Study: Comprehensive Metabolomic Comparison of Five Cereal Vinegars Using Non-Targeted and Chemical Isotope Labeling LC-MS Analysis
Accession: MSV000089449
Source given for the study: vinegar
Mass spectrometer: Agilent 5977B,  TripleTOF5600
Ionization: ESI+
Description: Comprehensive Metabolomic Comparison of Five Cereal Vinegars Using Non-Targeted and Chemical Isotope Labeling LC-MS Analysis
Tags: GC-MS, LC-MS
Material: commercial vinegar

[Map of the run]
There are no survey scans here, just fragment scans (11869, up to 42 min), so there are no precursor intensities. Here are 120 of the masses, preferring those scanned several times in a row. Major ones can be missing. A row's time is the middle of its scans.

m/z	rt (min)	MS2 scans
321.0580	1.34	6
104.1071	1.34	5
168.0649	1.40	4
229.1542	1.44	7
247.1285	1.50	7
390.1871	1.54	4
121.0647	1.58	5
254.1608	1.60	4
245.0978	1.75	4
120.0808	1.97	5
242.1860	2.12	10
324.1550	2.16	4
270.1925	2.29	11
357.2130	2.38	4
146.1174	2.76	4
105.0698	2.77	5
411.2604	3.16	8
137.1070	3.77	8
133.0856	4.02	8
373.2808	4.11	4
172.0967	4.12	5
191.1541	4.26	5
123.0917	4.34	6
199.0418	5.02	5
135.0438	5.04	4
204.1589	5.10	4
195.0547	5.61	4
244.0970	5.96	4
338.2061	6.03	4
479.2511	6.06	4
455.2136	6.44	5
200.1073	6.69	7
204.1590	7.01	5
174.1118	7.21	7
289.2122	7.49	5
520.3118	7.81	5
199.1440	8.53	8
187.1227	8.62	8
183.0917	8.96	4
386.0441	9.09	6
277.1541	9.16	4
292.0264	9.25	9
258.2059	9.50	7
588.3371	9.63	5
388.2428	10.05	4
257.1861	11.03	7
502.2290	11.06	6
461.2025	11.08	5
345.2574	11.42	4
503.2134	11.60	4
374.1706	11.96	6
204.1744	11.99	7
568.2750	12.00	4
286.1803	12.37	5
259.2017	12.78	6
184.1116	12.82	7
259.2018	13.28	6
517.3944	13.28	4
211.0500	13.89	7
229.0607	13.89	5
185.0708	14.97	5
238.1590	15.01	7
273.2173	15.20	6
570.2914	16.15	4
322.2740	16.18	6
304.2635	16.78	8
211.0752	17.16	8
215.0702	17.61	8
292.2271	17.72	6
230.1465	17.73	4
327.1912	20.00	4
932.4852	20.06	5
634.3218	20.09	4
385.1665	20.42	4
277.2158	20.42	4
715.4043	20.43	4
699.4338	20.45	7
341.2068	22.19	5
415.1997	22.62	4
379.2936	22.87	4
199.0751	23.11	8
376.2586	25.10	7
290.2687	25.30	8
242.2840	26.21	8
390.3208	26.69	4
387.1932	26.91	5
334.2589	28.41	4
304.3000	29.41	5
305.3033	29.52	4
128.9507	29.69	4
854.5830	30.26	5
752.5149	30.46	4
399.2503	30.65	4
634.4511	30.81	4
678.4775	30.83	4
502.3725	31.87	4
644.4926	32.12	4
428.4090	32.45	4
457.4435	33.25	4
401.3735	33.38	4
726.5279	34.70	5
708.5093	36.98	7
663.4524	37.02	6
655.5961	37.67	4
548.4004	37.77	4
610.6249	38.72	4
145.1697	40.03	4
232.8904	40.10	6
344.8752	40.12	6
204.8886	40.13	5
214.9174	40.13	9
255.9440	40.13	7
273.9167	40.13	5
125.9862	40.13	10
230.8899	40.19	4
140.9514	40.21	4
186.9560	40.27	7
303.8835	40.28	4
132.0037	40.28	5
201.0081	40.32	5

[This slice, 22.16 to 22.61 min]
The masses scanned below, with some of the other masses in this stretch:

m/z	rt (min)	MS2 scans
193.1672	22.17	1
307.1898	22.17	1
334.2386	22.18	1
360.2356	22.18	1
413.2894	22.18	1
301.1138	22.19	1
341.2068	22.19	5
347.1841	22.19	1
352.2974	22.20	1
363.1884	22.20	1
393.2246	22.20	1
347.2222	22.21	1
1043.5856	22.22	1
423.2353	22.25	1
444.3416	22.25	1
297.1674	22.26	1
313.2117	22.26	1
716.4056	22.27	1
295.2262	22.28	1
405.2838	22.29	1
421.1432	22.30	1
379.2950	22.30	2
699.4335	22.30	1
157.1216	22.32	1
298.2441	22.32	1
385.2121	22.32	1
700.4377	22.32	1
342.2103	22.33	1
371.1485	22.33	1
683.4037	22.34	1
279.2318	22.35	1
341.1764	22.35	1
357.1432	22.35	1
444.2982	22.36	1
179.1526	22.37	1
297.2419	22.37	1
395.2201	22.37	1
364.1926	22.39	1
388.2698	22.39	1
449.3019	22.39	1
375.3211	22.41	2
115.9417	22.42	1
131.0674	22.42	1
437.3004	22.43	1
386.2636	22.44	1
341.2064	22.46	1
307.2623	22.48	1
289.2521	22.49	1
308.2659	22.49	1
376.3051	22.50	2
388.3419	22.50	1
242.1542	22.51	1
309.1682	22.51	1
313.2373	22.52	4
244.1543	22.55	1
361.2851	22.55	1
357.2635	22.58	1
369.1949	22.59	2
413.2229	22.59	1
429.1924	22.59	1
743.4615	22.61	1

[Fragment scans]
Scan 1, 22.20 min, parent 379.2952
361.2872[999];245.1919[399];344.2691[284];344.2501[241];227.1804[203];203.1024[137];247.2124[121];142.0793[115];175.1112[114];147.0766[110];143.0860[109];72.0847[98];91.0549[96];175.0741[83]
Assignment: Tentative composition C22H39N2O3+.
Peak formulas, by exact mass: 91.0549 = C7H7+; 143.0860 = C11H11+; 147.0766 = C5H11N2O3+; 175.0741 = C11H11O2+; 175.1112 = C12H15O+; 245.1919 = C17H25O+ loss of C5H14N2O2; 361.2872 = C22H37N2O2+ loss of H2O

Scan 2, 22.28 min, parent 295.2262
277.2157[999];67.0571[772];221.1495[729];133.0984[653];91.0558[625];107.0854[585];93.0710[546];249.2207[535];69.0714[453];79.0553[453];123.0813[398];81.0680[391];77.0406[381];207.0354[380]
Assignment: Precursor loses H2O to 277.2157, CH2O2 to 249.2207. Low-mass fragments fit 123.0813 C8H11O+, 107.0854 C8H11+, 93.0710 C7H9+, 79.0553 C6H7+.

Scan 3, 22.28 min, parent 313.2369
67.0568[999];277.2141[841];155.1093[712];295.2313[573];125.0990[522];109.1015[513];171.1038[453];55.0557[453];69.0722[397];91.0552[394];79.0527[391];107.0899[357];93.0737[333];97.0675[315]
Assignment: Ion formula C18H33O4+; adduct and structure open. Much of the strong signal is not assigned to this ion.

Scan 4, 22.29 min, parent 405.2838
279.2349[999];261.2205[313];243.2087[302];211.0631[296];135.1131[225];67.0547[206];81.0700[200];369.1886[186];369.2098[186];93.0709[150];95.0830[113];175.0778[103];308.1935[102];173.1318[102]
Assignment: Low-mass fragments fit 93.0709 C7H9+, 81.0700 C6H9+, 67.0547 C5H7+.

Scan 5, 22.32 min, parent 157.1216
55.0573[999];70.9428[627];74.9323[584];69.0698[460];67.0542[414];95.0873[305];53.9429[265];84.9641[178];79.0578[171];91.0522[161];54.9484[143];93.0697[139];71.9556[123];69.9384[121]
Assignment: Ion C9H17O2+, likely [M+H]+ of C9H16O2; structure open. Much of the strong signal is not assigned to this ion.

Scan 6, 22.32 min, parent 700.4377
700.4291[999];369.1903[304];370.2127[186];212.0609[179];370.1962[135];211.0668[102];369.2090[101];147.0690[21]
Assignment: Formula candidates: C33H67NO12P+ 0.11.

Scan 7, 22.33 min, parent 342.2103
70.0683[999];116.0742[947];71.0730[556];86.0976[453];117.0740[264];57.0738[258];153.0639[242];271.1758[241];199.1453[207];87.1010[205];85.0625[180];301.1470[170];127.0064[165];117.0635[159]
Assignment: Tentative composition C17H29N2O5+. The selected precursor is its M+1 isotope peak.

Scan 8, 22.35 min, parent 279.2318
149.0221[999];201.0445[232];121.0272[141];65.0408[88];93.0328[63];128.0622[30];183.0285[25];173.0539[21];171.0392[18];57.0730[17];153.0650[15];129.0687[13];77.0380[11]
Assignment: Tentative composition C18H31O2+. The call may need more than this one scan. Much of the strong signal is not assigned to this ion.

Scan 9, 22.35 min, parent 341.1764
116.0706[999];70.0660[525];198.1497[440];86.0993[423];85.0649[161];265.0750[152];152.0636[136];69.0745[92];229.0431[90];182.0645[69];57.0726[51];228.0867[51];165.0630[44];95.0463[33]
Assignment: Low-mass fragments fit 116.0706 C5H10NO2+, 70.0660 C4H8N+.

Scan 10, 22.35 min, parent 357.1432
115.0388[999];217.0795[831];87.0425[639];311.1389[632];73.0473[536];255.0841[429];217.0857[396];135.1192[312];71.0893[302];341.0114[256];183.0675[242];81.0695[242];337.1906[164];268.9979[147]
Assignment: Precursor loses CH2O2 to 311.1389. Low-mass fragments fit 115.0388 C5H7O3+, 81.0695 C6H9+.

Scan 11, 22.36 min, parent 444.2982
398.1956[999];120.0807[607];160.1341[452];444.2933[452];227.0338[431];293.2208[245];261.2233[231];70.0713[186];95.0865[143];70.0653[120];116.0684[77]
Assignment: Low-mass fragments fit 160.1341 C8H18NO2+, 120.0807 C8H10N+, 95.0865 C7H11+, 70.0653 C4H8N+.

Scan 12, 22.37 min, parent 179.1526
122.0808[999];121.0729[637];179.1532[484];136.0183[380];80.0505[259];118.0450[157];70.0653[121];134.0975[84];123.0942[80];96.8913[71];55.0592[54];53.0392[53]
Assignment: Low-mass fragments fit 122.0808 C4H12NO3+, 70.0653 C4H8N+.

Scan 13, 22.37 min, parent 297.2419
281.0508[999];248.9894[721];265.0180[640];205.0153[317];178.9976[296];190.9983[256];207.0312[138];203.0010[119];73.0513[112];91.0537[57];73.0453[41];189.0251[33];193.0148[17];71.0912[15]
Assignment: Reads as siloxane background ion.

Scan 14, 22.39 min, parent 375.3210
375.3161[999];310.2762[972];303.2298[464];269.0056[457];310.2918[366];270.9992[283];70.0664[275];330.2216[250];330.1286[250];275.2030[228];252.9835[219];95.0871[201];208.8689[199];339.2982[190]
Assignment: Low-mass fragments fit 70.0664 C4H8N+.

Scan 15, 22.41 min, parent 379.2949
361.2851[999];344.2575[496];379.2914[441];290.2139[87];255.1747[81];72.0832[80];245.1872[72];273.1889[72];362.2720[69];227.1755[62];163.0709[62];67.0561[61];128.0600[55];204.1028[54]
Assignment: Ion C22H39N2O3+, likely [M+H]+ of C22H38N2O3; structure open.
Peak formulas, by exact mass: 204.1028 = C12H14NO2+; 227.1755 = C12H23N2O2+ loss of C10H16O; 245.1872 = C12H25N2O3+ loss of C10H14; 290.2139 = C18H28NO2+ loss of C4H11NO; 344.2575 = C22H34NO2+ loss of H2O + NH3; 361.2851 = C22H37N2O2+ loss of H2O; 362.2720 = C22H36NO3+ loss of NH3; 379.2914 = C22H39N2O3+ precursor

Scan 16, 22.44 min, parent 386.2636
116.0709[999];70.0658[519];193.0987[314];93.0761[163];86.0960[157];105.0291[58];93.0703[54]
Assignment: Tentative composition C19H36N3O5+.
Peak formulas, by exact mass: 70.0658 = C4H8N+; 86.0960 = C5H12N+; 93.0703 = C7H9+; 105.0291 = C2H5N2O3+; 116.0709 = C5H10NO2+; 193.0987 = C10H13N2O2+

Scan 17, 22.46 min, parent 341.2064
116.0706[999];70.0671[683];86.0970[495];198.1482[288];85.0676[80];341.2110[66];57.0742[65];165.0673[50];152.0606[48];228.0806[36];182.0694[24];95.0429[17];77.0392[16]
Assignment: Ion C17H29N2O5+, likely [M+H]+ of C17H28N2O5; structure open. Class: Carboxylic acids and derivatives.
Ranked candidates for C17H28N2O5 [M+H]+: CCC(C)C(=O)C(=O)NC(C(=O)N1CCCC1C(=O)O)C(C)CC (in silico) (8%); CCC(C)C(NC(=O)C(=O)CC(C)C)C(=O)N1CCCC1C(=O)O (in silico) (3%); something else (89%)
Peak formulas, by exact mass: 86.0970 = C5H12N+; 116.0706 = C5H10NO2+; 165.0673 = C8H9N2O2+ loss of C9H20O3; 198.1482 = C11H20NO2+ loss of C6H9NO3; 341.2110 = C17H29N2O5+ precursor

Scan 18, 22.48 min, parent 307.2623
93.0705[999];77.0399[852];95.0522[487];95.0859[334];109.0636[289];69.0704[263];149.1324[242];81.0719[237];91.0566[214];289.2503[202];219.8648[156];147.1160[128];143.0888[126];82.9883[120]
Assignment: Ion formula C20H35O2+; adduct and structure open.

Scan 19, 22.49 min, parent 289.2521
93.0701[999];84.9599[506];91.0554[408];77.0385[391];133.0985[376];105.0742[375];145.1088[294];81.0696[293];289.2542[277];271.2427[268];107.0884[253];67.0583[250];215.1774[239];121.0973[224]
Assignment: Ion formula C20H33O+; adduct and structure open.

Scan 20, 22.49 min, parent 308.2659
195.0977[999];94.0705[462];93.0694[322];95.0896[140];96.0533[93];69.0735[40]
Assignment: Ion formula C20H35O2+; adduct and structure open. The selected precursor is its M+1 isotope peak.

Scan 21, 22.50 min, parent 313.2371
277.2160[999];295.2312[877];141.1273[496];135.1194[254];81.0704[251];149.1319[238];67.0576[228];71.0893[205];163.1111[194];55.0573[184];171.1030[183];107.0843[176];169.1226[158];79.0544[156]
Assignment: Ion formula C18H33O4+; adduct and structure open.
Peak formulas, by exact mass: 79.0544 = C6H7+; 81.0704 = C6H9+; 107.0843 = C8H11+; 141.1273 = C9H17O+ loss of C9H16O3; 149.1319 = C11H17+ loss of C7H16O4; 163.1111 = C11H15O+; 169.1226 = C10H17O2+ loss of C8H16O2; 171.1030 = C9H15O3+ loss of C9H18O; 277.2160 = C18H29O2+ loss of 2 H2O

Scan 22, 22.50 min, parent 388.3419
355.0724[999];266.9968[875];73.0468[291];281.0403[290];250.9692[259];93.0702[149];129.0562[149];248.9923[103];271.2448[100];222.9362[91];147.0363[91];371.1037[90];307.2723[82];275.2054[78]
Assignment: Reads as siloxane background ion.

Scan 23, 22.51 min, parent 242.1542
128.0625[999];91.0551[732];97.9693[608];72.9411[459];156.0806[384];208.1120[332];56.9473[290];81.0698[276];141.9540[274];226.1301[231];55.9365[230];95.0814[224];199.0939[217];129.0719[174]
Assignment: Low-mass fragments fit 156.0806 C11H10N+, 91.0551 C7H7+, 81.0698 C6H9+.

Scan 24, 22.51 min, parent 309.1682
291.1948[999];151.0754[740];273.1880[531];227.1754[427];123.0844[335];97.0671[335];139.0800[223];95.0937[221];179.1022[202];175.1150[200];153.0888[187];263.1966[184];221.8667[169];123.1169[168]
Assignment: Tentative composition C17H25O5+. The call may need more than this one scan. Much of the strong signal is not assigned to this ion.

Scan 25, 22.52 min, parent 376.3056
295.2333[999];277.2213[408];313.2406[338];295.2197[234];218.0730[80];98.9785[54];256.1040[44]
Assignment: Tentative composition C20H42NO5+. The call may need more than this one scan.

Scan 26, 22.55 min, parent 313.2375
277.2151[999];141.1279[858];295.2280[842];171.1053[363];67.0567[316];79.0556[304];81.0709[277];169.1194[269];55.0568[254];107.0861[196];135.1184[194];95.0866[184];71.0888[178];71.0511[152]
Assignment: Ion C18H33O4+, likely [M+H]+ of C18H32O4; structure open. This scan alone may not settle the call.
Peak formulas, by exact mass: 81.0709 = C6H9+; 95.0866 = C7H11+; 107.0861 = C8H11+; 141.1279 = C9H17O+ loss of C9H16O3; 277.2151 = C18H29O2+ loss of 2 H2O; 295.2280 = C18H31O3+ loss of H2O

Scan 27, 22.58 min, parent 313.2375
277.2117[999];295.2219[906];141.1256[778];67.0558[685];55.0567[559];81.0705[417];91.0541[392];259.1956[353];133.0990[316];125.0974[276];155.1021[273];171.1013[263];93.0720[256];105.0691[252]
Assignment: Ion C18H33O4+, likely [M+H]+ of C18H32O4; structure open. Much of the strong signal is not assigned to this ion.

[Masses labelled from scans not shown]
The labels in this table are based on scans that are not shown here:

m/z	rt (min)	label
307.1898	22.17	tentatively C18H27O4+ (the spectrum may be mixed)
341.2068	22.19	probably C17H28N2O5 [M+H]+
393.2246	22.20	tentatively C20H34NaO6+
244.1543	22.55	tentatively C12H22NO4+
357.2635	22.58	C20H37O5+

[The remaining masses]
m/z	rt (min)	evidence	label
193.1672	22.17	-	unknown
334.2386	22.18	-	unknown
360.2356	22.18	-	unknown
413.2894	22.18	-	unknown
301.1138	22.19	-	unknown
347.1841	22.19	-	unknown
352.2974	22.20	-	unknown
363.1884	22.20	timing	probably [M+Na]+ of the molecule that gives 341.2068 (C17H28N2O5)
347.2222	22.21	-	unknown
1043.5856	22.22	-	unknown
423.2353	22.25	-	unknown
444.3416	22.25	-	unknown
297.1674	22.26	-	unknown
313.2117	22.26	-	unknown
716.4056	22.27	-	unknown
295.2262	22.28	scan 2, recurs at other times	unknown (perhaps background, or a peak's tail)
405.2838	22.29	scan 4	unknown
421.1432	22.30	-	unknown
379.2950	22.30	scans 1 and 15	probably C22H38N2O3 [M+H]+
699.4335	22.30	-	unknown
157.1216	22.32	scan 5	probably C9H16O2 [M+H]+ (the spectrum may be mixed)
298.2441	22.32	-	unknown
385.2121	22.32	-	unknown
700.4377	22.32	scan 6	unknown
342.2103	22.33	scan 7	perhaps an isotope peak of C17H29N2O5+
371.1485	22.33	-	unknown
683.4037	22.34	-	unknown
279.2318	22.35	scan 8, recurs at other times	tentatively C18H31O2+ (the spectrum may be mixed) (perhaps background, or a peak's tail)
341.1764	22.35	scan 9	unknown
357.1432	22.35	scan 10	unknown
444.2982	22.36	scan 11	unknown
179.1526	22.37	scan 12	unknown
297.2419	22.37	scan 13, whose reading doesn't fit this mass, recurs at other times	unknown (perhaps background, or a peak's tail)
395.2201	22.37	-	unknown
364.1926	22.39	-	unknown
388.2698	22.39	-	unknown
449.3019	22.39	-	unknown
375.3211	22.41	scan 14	unknown
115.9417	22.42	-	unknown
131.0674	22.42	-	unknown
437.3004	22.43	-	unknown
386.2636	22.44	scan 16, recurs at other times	tentatively C19H36N3O5+ (perhaps background, or a peak's tail)
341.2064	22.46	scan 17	probably C17H28N2O5 [M+H]+
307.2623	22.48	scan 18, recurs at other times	probably C20H35O2+ (perhaps background, or a peak's tail)
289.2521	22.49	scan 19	probably C20H33O+
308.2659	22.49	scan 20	perhaps an isotope peak of C20H35O2+
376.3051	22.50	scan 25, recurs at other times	tentatively C20H42NO5+ (perhaps background, or a peak's tail)
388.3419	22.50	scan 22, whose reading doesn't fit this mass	unknown
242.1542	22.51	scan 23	unknown
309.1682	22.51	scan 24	tentatively C17H25O5+ (the spectrum may be mixed)
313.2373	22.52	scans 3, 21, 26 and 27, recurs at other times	probably C18H32O4 [M+H]+ (perhaps background, or a peak's tail)
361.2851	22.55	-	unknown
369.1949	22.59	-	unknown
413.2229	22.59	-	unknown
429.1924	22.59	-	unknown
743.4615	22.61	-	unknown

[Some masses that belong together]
- At 22.19 min, 2 masses probably come from one molecule, C17H28N2O5: 341.2068 [M+H]+ and 363.1884 [M+Na]+.